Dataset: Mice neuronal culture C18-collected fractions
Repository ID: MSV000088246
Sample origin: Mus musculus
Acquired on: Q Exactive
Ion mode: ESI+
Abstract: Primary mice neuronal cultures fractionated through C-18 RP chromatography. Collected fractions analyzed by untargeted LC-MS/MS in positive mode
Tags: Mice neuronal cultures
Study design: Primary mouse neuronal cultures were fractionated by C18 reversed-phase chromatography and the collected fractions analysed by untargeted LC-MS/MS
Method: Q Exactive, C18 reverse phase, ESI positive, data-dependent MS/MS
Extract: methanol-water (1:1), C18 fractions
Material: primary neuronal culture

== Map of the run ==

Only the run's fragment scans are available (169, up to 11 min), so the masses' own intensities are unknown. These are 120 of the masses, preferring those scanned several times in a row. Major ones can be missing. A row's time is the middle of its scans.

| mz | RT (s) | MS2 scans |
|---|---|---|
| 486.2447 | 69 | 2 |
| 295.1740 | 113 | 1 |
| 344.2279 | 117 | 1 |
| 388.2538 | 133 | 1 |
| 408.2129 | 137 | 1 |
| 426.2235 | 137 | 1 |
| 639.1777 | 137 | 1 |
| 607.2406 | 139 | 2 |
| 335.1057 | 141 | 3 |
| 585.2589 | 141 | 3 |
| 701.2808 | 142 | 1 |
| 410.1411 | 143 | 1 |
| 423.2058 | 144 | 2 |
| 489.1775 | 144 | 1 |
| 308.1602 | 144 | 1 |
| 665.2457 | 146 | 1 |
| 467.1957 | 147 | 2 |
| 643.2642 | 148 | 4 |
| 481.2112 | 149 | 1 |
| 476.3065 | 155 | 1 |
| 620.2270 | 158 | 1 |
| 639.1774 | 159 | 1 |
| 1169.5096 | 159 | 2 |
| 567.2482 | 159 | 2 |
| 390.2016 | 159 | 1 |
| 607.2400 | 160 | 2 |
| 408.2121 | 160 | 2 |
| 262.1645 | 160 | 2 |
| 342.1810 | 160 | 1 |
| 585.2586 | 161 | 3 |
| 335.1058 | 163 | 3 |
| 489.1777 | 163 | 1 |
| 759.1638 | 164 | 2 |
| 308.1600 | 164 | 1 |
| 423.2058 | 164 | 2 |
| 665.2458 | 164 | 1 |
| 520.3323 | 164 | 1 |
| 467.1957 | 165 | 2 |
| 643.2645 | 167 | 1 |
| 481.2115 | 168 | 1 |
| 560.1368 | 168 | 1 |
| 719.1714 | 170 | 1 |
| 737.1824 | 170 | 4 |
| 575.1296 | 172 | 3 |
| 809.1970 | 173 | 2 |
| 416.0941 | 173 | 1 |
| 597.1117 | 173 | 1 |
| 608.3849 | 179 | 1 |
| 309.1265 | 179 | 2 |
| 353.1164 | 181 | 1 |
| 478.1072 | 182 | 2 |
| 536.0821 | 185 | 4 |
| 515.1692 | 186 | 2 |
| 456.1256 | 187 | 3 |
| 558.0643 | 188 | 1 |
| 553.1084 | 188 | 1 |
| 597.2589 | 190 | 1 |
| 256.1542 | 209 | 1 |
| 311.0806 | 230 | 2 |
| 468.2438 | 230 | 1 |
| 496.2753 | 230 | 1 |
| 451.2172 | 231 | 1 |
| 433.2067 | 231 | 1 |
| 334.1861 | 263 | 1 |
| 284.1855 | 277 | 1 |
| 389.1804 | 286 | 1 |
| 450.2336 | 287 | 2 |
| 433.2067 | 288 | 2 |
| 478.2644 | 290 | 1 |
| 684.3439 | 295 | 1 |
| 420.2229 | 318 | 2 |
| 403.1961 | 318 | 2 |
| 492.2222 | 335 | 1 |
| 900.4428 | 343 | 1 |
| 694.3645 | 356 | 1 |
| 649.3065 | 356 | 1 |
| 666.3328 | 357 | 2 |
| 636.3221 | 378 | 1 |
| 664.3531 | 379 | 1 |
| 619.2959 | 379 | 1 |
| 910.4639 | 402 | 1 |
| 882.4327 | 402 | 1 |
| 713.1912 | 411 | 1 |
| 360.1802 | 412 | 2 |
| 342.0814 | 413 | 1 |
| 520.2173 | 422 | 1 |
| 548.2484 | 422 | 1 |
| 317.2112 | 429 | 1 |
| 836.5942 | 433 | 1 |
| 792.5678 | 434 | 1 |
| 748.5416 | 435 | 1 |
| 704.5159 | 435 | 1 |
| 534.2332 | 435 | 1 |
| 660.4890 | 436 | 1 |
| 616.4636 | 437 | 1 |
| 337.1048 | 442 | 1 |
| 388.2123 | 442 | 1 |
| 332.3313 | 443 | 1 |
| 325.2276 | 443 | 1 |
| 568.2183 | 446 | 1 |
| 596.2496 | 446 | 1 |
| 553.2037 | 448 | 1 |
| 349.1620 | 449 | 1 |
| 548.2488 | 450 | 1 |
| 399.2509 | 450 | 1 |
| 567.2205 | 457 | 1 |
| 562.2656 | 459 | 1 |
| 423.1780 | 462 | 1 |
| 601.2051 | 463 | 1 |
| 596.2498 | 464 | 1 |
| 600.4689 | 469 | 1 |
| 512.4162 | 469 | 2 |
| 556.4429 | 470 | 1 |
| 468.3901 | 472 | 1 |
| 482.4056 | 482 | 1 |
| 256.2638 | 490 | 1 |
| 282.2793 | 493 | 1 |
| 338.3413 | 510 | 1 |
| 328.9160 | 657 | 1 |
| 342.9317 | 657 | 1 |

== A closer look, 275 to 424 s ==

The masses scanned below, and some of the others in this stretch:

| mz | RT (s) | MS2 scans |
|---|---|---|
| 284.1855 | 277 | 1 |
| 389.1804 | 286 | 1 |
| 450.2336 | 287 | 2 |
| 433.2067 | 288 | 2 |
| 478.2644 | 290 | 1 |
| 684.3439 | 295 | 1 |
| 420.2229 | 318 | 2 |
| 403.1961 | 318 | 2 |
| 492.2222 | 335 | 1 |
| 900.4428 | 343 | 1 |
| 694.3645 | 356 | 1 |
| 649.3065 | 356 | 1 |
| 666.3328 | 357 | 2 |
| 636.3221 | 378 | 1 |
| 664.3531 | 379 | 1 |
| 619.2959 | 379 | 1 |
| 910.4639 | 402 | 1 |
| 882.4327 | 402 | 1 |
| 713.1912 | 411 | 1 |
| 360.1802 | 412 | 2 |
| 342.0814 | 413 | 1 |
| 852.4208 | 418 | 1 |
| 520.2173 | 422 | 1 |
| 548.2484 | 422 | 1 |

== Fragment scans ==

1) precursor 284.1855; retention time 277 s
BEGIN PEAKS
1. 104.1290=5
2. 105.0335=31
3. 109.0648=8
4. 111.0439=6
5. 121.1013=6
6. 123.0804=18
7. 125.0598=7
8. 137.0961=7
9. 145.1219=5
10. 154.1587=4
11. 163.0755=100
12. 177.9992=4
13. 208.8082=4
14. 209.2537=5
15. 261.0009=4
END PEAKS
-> Best ion formula, uncertain: C15H26NO4+. Some main peaks are unassigned, so the spectrum may be mixed.

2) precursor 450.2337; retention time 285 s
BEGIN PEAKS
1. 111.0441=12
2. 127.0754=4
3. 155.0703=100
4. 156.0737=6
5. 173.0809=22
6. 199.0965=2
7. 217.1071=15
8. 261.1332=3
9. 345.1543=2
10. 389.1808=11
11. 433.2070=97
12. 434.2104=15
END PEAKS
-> Likely 1,4,7,14,17,20-hexaoxacyclohexacosane-8,13,21,26-tetrone, O=C1CCCCC(=O)OCCOCCOC(=O)CCCCC(=O)OCCOCCO1 (C20H32O10, [M+NH4]+).
Fragment ions:
- m/z 111.0441 C6H7O2+
- m/z 155.0703 C8H11O3+
- m/z 173.0809 C8H13O4+
- m/z 217.1071 C10H17O5+
- m/z 389.1808 C18H29O9+ (C2H7NO lost)
- m/z 433.2070 C20H33O10+ (NH3 lost)
Possible structures for C20H32O10 [M+NH4]+ (probability):
- 1,4,7,14,17,20-hexaoxacyclohexacosane-8,13,21,26-tetrone, O=C1CCCCC(=O)OCCOCCOC(=O)CCCCC(=O)OCCOCCO1 (74%)
- none of these (26%)

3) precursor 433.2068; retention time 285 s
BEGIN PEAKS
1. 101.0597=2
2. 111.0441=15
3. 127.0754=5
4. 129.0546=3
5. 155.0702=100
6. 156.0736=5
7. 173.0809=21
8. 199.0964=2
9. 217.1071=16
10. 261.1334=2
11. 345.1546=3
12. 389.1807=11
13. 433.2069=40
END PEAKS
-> Appears at about the same time as scan 2, and the two masses fit one molecule, C20H32O10, as [M+NH4]+ there and [M+H]+ here. So this ion is probably C20H33O10+.
Fragment ions:
- m/z 111.0441 C6H7O2+
- m/z 127.0754 C7H11O2+
- m/z 155.0702 C8H11O3+
- m/z 173.0809 C8H13O4+
- m/z 217.1071 C10H17O5+
- m/z 389.1807 C18H29O9+ (C2H4O lost)
- m/z 433.2069 C20H33O10+ (precursor)

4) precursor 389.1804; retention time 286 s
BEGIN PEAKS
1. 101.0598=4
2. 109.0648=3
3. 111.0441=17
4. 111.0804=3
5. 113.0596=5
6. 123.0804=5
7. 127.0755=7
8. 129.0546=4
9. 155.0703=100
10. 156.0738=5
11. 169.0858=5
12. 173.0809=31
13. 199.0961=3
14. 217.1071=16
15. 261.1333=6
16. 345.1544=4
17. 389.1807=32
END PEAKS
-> Tentatively 1,4,7,14,17-pentaoxacyclotricosane-8,13,18,23-tetrone, O=C1CCCCC(=O)OCCOC(=O)CCCCC(=O)OCCOCCO1 (C18H28O9, [M+H]+).
Fragment ions:
- m/z 101.0598 C5H9O2+
- m/z 111.0441 C6H7O2+
- m/z 113.0596 C6H9O2+
- m/z 123.0804 C8H11O+
- m/z 127.0755 C7H11O2+
- m/z 155.0703 C8H11O3+
- m/z 169.0858 C9H13O3+
- m/z 173.0809 C8H13O4+
- m/z 217.1071 C10H17O5+ (C8H12O4 lost)
- m/z 261.1333 C12H21O6+ (C6H8O3 lost)
- m/z 345.1544 C16H25O8+ (C2H4O lost)
- m/z 389.1807 C18H29O9+ (precursor)
Possible structures for C18H28O9 [M+H]+ (probability):
- 1,4,7,14,17-pentaoxacyclotricosane-8,13,18,23-tetrone, O=C1CCCCC(=O)OCCOC(=O)CCCCC(=O)OCCOCCO1 (63%)
- none of these (37%)

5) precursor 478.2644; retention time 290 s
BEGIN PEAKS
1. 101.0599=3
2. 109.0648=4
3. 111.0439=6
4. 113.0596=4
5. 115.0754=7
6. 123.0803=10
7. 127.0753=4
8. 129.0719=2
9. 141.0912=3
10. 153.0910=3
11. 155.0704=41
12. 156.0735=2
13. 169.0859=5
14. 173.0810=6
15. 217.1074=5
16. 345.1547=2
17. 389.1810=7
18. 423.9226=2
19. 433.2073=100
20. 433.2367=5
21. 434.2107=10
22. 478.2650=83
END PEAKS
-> Candidate ion formulas, none certain: C22H40NO10+, score 0.77. Assuming C22H40NO10+: fragments: 433.2073 C20H33O10+, 389.1810 C18H29O9+, 217.1074 C10H17O5+, 173.0810 C8H13O4+, 169.0859 C9H13O3+, 155.0704 C8H11O3+, 127.0753 C7H11O2+, 123.0803 C8H11O+, 115.0754 C6H11O2+, 111.0439 C6H7O2+, 109.0648 C7H9O+. Precursor loses C2H7N to 433.2073.

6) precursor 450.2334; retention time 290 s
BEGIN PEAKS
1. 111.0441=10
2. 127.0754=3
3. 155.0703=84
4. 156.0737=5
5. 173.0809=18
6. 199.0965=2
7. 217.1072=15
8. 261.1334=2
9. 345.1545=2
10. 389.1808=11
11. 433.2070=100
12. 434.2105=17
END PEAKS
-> Likely 1,4,7,14,17,20-hexaoxacyclohexacosane-8,13,21,26-tetrone, O=C1CCCCC(=O)OCCOCCOC(=O)CCCCC(=O)OCCOCCO1 (C20H32O10, [M+NH4]+).
Fragment ions:
- m/z 111.0441 C6H7O2+
- m/z 155.0703 C8H11O3+
- m/z 173.0809 C8H13O4+
- m/z 217.1072 C10H17O5+
- m/z 389.1808 C18H29O9+ (C2H7NO lost)
- m/z 433.2070 C20H33O10+ (NH3 lost)
Possible structures for C20H32O10 [M+NH4]+ (probability):
- 1,4,7,14,17,20-hexaoxacyclohexacosane-8,13,21,26-tetrone, O=C1CCCCC(=O)OCCOCCOC(=O)CCCCC(=O)OCCOCCO1 (74%)
- none of these (26%)

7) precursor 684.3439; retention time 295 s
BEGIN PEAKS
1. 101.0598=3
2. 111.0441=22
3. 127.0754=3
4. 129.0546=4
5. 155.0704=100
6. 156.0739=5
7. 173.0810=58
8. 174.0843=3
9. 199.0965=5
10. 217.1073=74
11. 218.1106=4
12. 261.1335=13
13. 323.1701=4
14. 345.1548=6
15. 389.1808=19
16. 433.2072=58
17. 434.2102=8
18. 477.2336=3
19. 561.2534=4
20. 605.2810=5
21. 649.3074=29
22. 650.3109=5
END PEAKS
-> C30H54NO16+; most likely C30H50O16 as [M+NH4]+. No structure assigned.
Fragment ions:
- m/z 111.0441 C6H7O2+
- m/z 129.0546 C6H9O3+
- m/z 155.0704 C8H11O3+
- m/z 173.0810 C8H13O4+
- m/z 199.0965 C10H15O4+
- m/z 217.1073 C10H17O5+
- m/z 261.1335 C12H21O6+
- m/z 345.1548 C16H25O8+
- m/z 389.1808 C18H29O9+
- m/z 433.2072 C20H33O10+
- m/z 605.2810 C28H45O14+
- m/z 649.3074 C30H49O15+ (H2O + NH3 lost)

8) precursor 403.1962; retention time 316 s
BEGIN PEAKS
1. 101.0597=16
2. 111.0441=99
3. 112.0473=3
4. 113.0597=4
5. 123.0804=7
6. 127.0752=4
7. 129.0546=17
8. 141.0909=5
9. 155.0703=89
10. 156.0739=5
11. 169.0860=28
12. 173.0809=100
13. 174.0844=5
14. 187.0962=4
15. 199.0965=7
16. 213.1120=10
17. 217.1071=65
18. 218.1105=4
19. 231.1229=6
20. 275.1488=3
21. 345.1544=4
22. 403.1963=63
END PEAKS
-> The ion is C19H31O9+. This ion alone may not settle the call.
Fragment ions:
- m/z 101.0597 C5H9O2+
- m/z 111.0441 C6H7O2+
- m/z 123.0804 C8H11O+
- m/z 127.0752 C7H11O2+
- m/z 129.0546 C6H9O3+
- m/z 141.0909 C8H13O2+
- m/z 155.0703 C8H11O3+
- m/z 169.0860 C9H13O3+
- m/z 173.0809 C8H13O4+
- m/z 187.0962 C9H15O4+
- m/z 199.0965 C10H15O4+
- m/z 213.1120 C11H17O4+ (C8H14O5 lost)
- m/z 217.1071 C10H17O5+ (C9H14O4 lost)
- m/z 231.1229 C11H19O5+ (C8H12O4 lost)
- m/z 345.1544 C16H25O8+ (C3H6O lost)
- m/z 403.1963 C19H31O9+ (precursor)

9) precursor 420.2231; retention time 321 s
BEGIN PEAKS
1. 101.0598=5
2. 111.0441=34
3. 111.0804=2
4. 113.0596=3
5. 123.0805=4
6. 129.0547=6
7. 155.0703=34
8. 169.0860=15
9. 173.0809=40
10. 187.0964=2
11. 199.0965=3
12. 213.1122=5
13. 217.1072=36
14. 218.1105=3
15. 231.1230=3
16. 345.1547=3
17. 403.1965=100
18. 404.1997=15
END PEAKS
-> C19H34NO9+; most likely C19H30O9 as [M+NH4]+. No structure assigned.
Fragment ions:
- m/z 101.0598 C5H9O2+
- m/z 111.0441 C6H7O2+
- m/z 129.0547 C6H9O3+
- m/z 155.0703 C8H11O3+
- m/z 169.0860 C9H13O3+
- m/z 173.0809 C8H13O4+
- m/z 213.1122 C11H17O4+
- m/z 217.1072 C10H17O5+
- m/z 403.1965 C19H31O9+ (NH3 lost)

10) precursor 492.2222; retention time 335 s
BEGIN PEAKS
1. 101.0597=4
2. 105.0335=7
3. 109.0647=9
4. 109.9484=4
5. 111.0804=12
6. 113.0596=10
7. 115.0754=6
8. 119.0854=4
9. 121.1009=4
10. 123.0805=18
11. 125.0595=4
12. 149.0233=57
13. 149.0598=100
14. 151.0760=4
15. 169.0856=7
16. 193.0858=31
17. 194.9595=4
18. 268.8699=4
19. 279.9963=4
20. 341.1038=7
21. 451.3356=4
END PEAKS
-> Candidate ion formulas, none certain: C25H34NO9+, score 0.74. The first would be C25H30O9 as [M+NH4]+. Assuming C25H34NO9+: fragment formulas: 193.0858 C11H13O3+, 169.0856 C9H13O3+, 149.0598 C9H9O2+, 149.0233 C8H5O3+, 123.0805 C8H11O+, 121.1009 C9H13+, 115.0754 C6H11O2+, 113.0596 C6H9O2+, 111.0804 C7H11O+, 109.0647 C7H9O+, 105.0335 C7H5O+, 101.0597 C5H9O2+.

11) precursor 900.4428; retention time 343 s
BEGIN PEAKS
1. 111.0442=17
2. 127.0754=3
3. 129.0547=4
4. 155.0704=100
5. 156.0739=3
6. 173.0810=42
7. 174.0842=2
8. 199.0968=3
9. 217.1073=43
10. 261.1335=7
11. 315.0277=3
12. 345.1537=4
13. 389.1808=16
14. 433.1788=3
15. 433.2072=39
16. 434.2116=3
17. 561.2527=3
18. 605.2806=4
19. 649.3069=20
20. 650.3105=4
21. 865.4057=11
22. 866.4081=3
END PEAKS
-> C40H70NO21+; most likely C40H66O21 as [M+NH4]+. No structure assigned.
Fragment ions:
- m/z 111.0442 C6H7O2+
- m/z 155.0704 C8H11O3+
- m/z 173.0810 C8H13O4+
- m/z 217.1073 C10H17O5+
- m/z 261.1335 C12H21O6+
- m/z 389.1808 C18H29O9+
- m/z 433.2072 C20H33O10+
- m/z 649.3069 C30H49O15+
- m/z 865.4057 C40H65O20+ (H2O + NH3 lost)

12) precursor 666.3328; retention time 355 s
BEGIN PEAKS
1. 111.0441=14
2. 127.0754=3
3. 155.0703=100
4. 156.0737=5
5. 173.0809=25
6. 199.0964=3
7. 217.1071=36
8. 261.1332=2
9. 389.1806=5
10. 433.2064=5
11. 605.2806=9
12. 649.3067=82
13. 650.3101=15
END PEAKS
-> C30H52NO15+; most likely C30H48O15 as [M+NH4]+. No structure assigned.
Fragment ions:
- m/z 111.0441 C6H7O2+
- m/z 155.0703 C8H11O3+
- m/z 173.0809 C8H13O4+
- m/z 217.1071 C10H17O5+
- m/z 389.1806 C18H29O9+
- m/z 433.2064 C20H33O10+
- m/z 605.2806 C28H45O14+ (C2H7NO lost)
- m/z 649.3067 C30H49O15+ (NH3 lost)
Possible structures for C30H48O15 [M+NH4]+ (probability):
- O=C1CCCCC(=O)OCCOCCOC(=O)CCCCC(=O)OCCOCCOC(=O)CCCCC(=O)OCCOCCO1 (in silico) (21%)
- none of these (79%)

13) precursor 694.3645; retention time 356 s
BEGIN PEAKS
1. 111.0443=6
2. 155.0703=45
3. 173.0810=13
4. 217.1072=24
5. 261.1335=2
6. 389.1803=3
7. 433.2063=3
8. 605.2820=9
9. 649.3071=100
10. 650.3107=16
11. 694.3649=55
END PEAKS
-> Candidate ion formulas, none certain: C32H56NO15+, score 0.66. Assuming C32H56NO15+: peaks explained: 649.3071 C30H49O15+, 605.2820 C28H45O14+, 217.1072 C10H17O5+, 173.0810 C8H13O4+, 155.0703 C8H11O3+, 111.0443 C6H7O2+. Precursor loses C2H7N to 649.3071.

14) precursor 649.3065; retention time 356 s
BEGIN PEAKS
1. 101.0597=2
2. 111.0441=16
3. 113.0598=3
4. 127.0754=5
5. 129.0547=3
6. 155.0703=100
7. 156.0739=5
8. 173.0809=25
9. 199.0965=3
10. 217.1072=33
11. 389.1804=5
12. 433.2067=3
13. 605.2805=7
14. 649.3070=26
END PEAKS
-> Comes out with scan 12, and the two masses fit one molecule, C30H48O15, as [M+NH4]+ there and [M+H]+ here. So this ion is probably C30H49O15+.
Fragment ions:
- m/z 111.0441 C6H7O2+
- m/z 127.0754 C7H11O2+
- m/z 155.0703 C8H11O3+
- m/z 173.0809 C8H13O4+
- m/z 217.1072 C10H17O5+
- m/z 389.1804 C18H29O9+
- m/z 605.2805 C28H45O14+ (C2H4O lost)
- m/z 649.3070 C30H49O15+ (precursor)
Possible structures for C30H48O15 [M+H]+ (probability):
- O=C1CCCCC(=O)OCCOCCOC(=O)CCCCC(=O)OCCOCCOC(=O)CCCCC(=O)OCCOCCO1 (in silico) (22%)
- none of these (78%)

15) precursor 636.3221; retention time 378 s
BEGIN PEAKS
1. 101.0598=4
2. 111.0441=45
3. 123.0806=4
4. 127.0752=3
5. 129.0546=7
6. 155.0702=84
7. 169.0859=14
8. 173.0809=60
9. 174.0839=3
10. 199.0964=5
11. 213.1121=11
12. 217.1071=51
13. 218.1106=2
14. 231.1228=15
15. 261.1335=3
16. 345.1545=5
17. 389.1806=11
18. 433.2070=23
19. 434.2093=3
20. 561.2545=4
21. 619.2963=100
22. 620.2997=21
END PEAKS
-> Best ion formula, uncertain: C29H50NO14+.
Fragment ions:
- m/z 101.0598 C5H9O2+
- m/z 111.0441 C6H7O2+
- m/z 129.0546 C6H9O3+
- m/z 155.0702 C8H11O3+
- m/z 169.0859 C9H13O3+
- m/z 173.0809 C8H13O4+
- m/z 199.0964 C10H15O4+
- m/z 213.1121 C11H17O4+
- m/z 217.1071 C10H17O5+
- m/z 231.1228 C11H19O5+
- m/z 345.1545 C16H25O8+
- m/z 389.1806 C18H29O9+
- m/z 433.2070 C20H33O10+
- m/z 561.2545 C26H41O13+ (C3H9NO lost)
- m/z 619.2963 C29H47O14+ (NH3 lost)

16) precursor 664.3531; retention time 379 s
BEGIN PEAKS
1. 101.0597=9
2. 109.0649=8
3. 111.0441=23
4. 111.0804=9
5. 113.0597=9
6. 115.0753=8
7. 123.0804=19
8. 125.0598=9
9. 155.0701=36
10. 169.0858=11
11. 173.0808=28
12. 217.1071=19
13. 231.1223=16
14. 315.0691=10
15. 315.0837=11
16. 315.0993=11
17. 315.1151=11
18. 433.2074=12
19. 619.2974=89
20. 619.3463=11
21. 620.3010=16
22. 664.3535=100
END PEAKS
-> Best ion formula, uncertain: C31H54NO14+.
Fragment ions:
- m/z 101.0597 C5H9O2+
- m/z 109.0649 C7H9O+
- m/z 111.0441 C6H7O2+
- m/z 111.0804 C7H11O+
- m/z 113.0597 C6H9O2+
- m/z 115.0753 C6H11O2+
- m/z 123.0804 C8H11O+
- m/z 125.0598 C7H9O2+
- m/z 155.0701 C8H11O3+
- m/z 169.0858 C9H13O3+
- m/z 173.0808 C8H13O4+
- m/z 217.1071 C10H17O5+
- m/z 231.1223 C11H19O5+
- m/z 433.2074 C20H33O10+
- m/z 619.2974 C29H47O14+ (C2H7N lost)
- m/z 664.3535 C31H54NO14+ (precursor)

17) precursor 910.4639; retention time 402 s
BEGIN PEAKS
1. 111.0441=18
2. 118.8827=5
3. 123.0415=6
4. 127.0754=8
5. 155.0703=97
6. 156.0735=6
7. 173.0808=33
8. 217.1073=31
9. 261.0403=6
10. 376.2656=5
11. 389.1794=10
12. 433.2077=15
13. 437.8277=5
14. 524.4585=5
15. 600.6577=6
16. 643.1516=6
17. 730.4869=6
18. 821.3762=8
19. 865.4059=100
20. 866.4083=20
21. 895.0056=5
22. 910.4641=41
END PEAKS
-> Precursor loses C2H7N to 865.4059. Fragments with one fitting formula: 155.0703 C8H11O3+, 127.0754 C7H11O2+, 111.0441 C6H7O2+.

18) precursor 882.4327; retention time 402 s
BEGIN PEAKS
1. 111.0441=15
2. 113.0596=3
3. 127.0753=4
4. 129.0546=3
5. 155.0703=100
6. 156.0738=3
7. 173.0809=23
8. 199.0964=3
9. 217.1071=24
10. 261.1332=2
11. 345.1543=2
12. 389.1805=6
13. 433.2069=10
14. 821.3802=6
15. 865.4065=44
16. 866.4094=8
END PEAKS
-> C40H68NO20+; most likely C40H64O20 as [M+NH4]+. No structure assigned.
Fragment ions:
- m/z 111.0441 C6H7O2+
- m/z 155.0703 C8H11O3+
- m/z 173.0809 C8H13O4+
- m/z 217.1071 C10H17O5+
- m/z 389.1805 C18H29O9+
- m/z 433.2069 C20H33O10+
- m/z 821.3802 C38H61O19+ (C2H7NO lost)
- m/z 865.4065 C40H65O20+ (NH3 lost)

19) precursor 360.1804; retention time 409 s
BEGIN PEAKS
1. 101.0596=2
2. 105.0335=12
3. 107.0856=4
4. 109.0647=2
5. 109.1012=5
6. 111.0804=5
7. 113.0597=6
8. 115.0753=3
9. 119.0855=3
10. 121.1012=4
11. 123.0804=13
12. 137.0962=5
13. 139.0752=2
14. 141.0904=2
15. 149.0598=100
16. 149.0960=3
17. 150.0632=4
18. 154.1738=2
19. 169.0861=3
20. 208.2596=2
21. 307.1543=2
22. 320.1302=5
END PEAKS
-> The ion is C20H26NO5+.
Fragment ions:
- m/z 105.0335 C7H5O+
- m/z 109.1012 C8H13+
- m/z 111.0804 C7H11O+
- m/z 113.0597 C6H9O2+
- m/z 121.1012 C9H13+
- m/z 123.0804 C8H11O+
- m/z 137.0962 C9H13O+
- m/z 149.0598 C9H9O2+

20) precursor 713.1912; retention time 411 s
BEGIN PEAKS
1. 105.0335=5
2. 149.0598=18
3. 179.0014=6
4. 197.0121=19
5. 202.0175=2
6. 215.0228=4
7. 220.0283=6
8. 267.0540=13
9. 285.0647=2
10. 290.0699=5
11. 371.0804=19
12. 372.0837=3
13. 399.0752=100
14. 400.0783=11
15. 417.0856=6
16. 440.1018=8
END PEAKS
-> Candidate ion formulas, none certain: C23H41N2O21S+, score 0.73. The first would be C23H40N2O21S as [M+H]+. Assuming C23H41N2O21S+: fragment formulas: 440.1018 C15H22NO14+, 417.0856 C13H21O15+, 399.0752 C13H19O14+, 290.0699 C11H16NO6S+, 220.0283 C7H10NO5S+, 197.0121 C5H9O6S+, 179.0014 C5H7O5S+, 149.0598 C9H9O2+, 105.0335 C7H5O+.

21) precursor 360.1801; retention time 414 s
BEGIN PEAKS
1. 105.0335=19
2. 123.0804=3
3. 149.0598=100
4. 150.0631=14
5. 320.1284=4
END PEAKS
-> Best ion formula, uncertain: C20H26NO5+.
Fragment ions:
- m/z 105.0335 C7H5O+
- m/z 149.0598 C9H9O2+

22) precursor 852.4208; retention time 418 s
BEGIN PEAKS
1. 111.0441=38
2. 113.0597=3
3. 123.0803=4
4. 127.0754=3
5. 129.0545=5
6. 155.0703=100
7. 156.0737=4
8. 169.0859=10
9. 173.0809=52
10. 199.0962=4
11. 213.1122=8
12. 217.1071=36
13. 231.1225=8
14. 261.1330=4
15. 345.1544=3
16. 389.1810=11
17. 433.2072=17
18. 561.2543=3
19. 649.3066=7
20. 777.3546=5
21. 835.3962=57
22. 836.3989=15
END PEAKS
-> Precursor loses NH3 to 835.3962. Fragments with one fitting formula: 155.0703 C8H11O3+, 111.0441 C6H7O2+.

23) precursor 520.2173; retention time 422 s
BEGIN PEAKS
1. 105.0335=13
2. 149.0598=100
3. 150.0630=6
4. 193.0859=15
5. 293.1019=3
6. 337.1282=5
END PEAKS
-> C26H34NO10+; most likely C26H30O10 as [M+NH4]+. No structure assigned.
Fragment ions:
- m/z 105.0335 C7H5O+
- m/z 149.0598 C9H9O2+
- m/z 193.0859 C11H13O3+
- m/z 337.1282 C17H21O7+ (C9H13NO3 lost)
Possible structures for C26H30O10 [M+NH4]+ (probability):
- O=C(CCC(=O)OCCOCCOC(=O)c1ccccc1)OCCOCCOC(=O)c1ccccc1 (in silico) (23%)
- none of these (77%)

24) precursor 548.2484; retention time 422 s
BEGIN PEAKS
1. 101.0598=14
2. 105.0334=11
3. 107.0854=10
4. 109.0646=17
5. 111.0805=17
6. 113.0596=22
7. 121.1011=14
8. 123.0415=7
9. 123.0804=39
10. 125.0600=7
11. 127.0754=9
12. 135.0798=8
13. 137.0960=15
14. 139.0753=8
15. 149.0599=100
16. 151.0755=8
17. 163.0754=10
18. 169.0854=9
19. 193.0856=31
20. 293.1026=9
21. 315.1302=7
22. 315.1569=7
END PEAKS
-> Best ion formula, uncertain: C28H38NO10+.
Fragment ions:
- m/z 101.0598 C5H9O2+
- m/z 105.0334 C7H5O+
- m/z 107.0854 C8H11+
- m/z 109.0646 C7H9O+
- m/z 111.0805 C7H11O+
- m/z 113.0596 C6H9O2+
- m/z 121.1011 C9H13+
- m/z 123.0804 C8H11O+
- m/z 125.0600 C7H9O2+
- m/z 127.0754 C7H11O2+
- m/z 135.0798 C9H11O+
- m/z 137.0960 C9H13O+
- m/z 139.0753 C8H11O2+
- m/z 149.0599 C9H9O2+
- m/z 151.0755 C9H11O2+
- m/z 163.0754 C10H11O2+
- m/z 169.0854 C9H13O3+
- m/z 193.0856 C11H13O3+
- m/z 293.1026 C15H17O6+

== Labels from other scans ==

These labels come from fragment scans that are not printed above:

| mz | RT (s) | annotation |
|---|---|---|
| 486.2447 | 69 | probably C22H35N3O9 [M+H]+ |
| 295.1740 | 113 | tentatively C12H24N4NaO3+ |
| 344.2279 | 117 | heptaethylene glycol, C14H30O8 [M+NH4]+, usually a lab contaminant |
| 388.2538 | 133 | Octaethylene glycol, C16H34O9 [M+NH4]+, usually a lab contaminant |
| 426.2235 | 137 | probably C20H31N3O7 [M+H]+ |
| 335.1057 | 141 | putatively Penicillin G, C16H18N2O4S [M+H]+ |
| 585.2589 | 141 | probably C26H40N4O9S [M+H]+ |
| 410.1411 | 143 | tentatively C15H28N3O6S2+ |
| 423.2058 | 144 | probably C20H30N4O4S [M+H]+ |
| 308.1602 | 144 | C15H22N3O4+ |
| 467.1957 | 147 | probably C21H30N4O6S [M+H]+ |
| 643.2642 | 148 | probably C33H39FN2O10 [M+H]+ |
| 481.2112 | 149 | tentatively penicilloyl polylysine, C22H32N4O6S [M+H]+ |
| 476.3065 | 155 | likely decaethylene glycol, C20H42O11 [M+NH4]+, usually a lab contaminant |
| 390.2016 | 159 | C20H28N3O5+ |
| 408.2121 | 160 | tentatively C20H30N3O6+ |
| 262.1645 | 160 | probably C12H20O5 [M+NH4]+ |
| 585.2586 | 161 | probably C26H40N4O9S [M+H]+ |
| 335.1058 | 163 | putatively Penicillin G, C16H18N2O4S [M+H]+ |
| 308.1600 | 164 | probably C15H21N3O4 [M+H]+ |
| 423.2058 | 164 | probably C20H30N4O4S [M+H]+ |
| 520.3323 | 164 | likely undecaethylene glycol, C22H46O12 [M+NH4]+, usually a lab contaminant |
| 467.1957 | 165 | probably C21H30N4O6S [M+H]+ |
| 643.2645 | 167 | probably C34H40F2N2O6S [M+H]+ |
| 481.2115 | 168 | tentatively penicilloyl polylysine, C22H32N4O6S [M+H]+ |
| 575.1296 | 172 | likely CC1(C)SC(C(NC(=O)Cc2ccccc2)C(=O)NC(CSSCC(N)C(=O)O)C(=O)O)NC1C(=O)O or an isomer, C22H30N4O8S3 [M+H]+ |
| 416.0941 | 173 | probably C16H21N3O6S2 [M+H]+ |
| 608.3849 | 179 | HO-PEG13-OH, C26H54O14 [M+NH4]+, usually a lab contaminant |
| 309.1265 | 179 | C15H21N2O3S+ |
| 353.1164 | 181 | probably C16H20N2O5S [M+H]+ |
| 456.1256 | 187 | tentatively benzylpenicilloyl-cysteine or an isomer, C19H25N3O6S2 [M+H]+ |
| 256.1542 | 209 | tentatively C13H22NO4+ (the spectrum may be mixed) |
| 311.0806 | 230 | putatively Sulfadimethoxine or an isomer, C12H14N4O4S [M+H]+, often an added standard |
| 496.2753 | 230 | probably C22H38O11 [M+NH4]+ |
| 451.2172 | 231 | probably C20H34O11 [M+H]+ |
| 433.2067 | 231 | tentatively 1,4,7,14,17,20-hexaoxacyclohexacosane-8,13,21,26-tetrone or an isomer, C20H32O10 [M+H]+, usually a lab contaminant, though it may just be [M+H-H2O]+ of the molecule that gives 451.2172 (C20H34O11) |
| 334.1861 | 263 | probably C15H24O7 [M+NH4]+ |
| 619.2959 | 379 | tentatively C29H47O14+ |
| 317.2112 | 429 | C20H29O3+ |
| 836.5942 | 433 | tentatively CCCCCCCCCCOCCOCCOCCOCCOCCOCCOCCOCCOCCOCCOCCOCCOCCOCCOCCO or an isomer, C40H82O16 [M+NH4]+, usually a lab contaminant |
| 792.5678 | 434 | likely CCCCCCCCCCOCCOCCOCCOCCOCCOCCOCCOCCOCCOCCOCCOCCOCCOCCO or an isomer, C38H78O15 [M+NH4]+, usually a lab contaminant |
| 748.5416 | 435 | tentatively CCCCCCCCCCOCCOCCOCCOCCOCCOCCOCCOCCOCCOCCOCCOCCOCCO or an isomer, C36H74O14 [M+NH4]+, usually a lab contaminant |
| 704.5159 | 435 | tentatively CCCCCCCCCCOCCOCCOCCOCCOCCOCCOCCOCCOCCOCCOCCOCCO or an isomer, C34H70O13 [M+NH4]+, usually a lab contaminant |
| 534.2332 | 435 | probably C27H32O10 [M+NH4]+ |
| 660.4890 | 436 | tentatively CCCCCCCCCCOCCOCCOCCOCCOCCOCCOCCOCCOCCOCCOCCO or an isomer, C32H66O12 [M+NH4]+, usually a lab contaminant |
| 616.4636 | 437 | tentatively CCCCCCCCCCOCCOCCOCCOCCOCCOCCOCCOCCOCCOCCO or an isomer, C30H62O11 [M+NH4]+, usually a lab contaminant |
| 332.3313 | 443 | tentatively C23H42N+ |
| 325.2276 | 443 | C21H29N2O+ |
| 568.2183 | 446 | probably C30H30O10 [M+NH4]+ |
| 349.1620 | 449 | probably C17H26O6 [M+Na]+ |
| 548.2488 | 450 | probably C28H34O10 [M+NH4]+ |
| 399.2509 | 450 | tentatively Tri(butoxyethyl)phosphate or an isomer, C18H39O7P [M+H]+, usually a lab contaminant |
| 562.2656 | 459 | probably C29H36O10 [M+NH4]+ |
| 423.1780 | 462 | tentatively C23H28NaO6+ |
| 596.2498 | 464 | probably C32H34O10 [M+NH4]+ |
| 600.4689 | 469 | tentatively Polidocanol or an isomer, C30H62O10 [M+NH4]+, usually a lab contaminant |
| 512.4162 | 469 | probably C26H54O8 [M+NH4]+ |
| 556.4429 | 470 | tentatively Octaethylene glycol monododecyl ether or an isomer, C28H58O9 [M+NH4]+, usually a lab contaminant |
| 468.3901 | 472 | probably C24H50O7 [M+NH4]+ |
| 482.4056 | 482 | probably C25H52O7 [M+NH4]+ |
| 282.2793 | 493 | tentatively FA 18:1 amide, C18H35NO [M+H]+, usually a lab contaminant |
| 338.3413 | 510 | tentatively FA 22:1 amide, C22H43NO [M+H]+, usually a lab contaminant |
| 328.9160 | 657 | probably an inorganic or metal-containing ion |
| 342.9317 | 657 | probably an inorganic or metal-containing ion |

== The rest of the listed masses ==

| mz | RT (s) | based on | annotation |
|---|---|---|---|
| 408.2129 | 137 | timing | probably [M+H-H2O]+ of the molecule that gives 426.2235 (C20H31N3O7) |
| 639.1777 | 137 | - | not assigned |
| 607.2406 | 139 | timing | probably [M+Na]+ of the molecule that gives 585.2589 (C26H40N4O9S) |
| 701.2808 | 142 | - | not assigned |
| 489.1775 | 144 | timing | probably [M+Na]+ of the molecule that gives 467.1957 (C21H30N4O6S) |
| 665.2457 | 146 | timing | probably [M+Na]+ of the molecule that gives 643.2642 (C33H39FN2O10) |
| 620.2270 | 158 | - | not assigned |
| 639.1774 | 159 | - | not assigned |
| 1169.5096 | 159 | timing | probably [2M+H]+ of the molecule that gives 585.2586 (C26H40N4O9S) |
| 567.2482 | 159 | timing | probably [M+H-H2O]+ of the molecule that gives 585.2586 (C26H40N4O9S) |
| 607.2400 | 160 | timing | probably [M+Na]+ of the molecule that gives 585.2586 (C26H40N4O9S) |
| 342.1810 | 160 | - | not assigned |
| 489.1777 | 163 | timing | probably [M+Na]+ of the molecule that gives 467.1957 (C21H30N4O6S) |
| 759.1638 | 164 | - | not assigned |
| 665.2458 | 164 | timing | probably [M+Na]+ of the molecule that gives 643.2645 (C34H40F2N2O6S) |
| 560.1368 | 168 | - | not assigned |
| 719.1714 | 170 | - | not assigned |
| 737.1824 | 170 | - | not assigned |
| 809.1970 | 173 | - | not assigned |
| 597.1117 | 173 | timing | probably [M+Na]+ of the molecule that gives 575.1296 (C22H30N4O8S3) |
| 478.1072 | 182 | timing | probably [M+Na]+ of the molecule that gives 456.1256 (tentatively benzylpenicilloyl-cysteine or an isomer) |
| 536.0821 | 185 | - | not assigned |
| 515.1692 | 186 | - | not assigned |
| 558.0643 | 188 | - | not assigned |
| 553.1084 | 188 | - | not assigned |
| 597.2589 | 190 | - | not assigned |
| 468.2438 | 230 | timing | probably [M+NH4]+ of the molecule that gives 451.2172 (C20H34O11) |
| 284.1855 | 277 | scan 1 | tentatively C15H26NO4+ (the spectrum may be mixed) |
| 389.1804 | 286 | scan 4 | tentatively 1,4,7,14,17-pentaoxacyclotricosane-8,13,18,23-tetrone, C18H28O9 [M+H]+, usually a lab contaminant |
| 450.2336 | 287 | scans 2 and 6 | likely 1,4,7,14,17,20-hexaoxacyclohexacosane-8,13,21,26-tetrone, C20H32O10 [M+NH4]+, usually a lab contaminant |
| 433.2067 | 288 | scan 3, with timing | probably [M+H]+ of the molecule that gives 450.2336 (C20H32O10), usually a lab contaminant |
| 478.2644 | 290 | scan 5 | not assigned |
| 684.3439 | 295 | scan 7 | probably C30H50O16 [M+NH4]+ |
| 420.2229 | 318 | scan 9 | probably C19H30O9 [M+NH4]+ |
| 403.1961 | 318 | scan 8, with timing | probably [M+H]+ of the molecule that gives 420.2229 (C19H30O9) |
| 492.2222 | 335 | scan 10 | not assigned |
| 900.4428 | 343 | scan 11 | probably C40H66O21 [M+NH4]+ |
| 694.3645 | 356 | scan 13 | not assigned |
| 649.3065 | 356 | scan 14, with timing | probably [M+H]+ of the molecule that gives 666.3328 (C30H48O15) |
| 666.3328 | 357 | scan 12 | probably C30H48O15 [M+NH4]+ |
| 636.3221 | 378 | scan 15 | tentatively C29H50NO14+ |
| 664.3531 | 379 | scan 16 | tentatively C31H54NO14+ |
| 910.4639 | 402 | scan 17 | not assigned |
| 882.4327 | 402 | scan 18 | probably C40H64O20 [M+NH4]+ |
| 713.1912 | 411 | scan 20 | not assigned |
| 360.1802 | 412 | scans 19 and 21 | C20H26NO5+ |
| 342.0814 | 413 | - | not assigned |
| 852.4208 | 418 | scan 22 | not assigned |
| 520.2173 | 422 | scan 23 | probably C26H30O10 [M+NH4]+ |
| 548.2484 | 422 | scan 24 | tentatively C28H38NO10+ |
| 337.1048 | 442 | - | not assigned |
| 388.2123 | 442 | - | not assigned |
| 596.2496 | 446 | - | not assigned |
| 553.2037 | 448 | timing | probably [M+Na]+ of the molecule that gives 548.2488 (C28H34O10) |
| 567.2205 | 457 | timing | probably [M+Na]+ of the molecule that gives 562.2656 (C29H36O10) |
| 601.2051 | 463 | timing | probably [M+Na]+ of the molecule that gives 596.2498 (C32H34O10) |
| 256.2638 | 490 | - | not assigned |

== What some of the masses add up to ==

- At 137 s, 2 masses probably come from one molecule, C20H31N3O7: 426.2235 [M+H]+ and 408.2129 [M+H-H2O]+.
- At 141 s, 2 masses probably come from one molecule, C26H40N4O9S: 585.2589 [M+H]+ and 607.2406 [M+Na]+.
- At 147 s, 2 masses probably come from one molecule, C21H30N4O6S: 467.1957 [M+H]+ and 489.1775 [M+Na]+.
- At 148 s, 2 masses probably come from one molecule, C33H39FN2O10: 643.2642 [M+H]+ and 665.2457 [M+Na]+.
- At 161 s, 4 masses probably come from one molecule, C26H40N4O9S: 585.2586 [M+H]+, 607.2400 [M+Na]+, 567.2482 [M+H-H2O]+ and 1169.5096 [2M+H]+.
- At 165 s, 2 masses probably come from one molecule, C21H30N4O6S: 467.1957 [M+H]+ and 489.1777 [M+Na]+.
- At 167 s, 2 masses probably come from one molecule, C34H40F2N2O6S: 643.2645 [M+H]+ and 665.2458 [M+Na]+.
- At 172 s, 2 masses probably come from one molecule, likely CC1(C)SC(C(NC(=O)Cc2ccccc2)C(=O)NC(CSSCC(N)C(=O)O)C(=O)O)NC1C(=O)O or an isomer (C22H30N4O8S3): 575.1296 [M+H]+ and 597.1117 [M+Na]+.
- At 187 s, 2 masses probably come from one molecule, tentatively benzylpenicilloyl-cysteine or an isomer (C19H25N3O6S2): 456.1256 [M+H]+ and 478.1072 [M+Na]+.
- At 231 s, 2 masses probably come from one molecule, C20H34O11: 451.2172 [M+H]+ and 468.2438 [M+NH4]+.
- At 287 s, 2 masses probably come from one molecule, likely 1,4,7,14,17,20-hexaoxacyclohexacosane-8,13,21,26-tetrone (C20H32O10), usually a lab contaminant: 450.2336 [M+NH4]+ and 433.2067 [M+H]+.
- At 318 s, 2 masses probably come from one molecule, C19H30O9: 420.2229 [M+NH4]+ and 403.1961 [M+H]+.
- At 357 s, 2 masses probably come from one molecule, C30H48O15: 666.3328 [M+NH4]+ and 649.3065 [M+H]+.
- At 450 s, 2 masses probably come from one molecule, C28H34O10: 548.2488 [M+NH4]+ and 553.2037 [M+Na]+.
- At 459 s, 2 masses probably come from one molecule, C29H36O10: 562.2656 [M+NH4]+ and 567.2205 [M+Na]+.
- At 464 s, 2 masses probably come from one molecule, C32H34O10: 596.2498 [M+NH4]+ and 601.2051 [M+Na]+.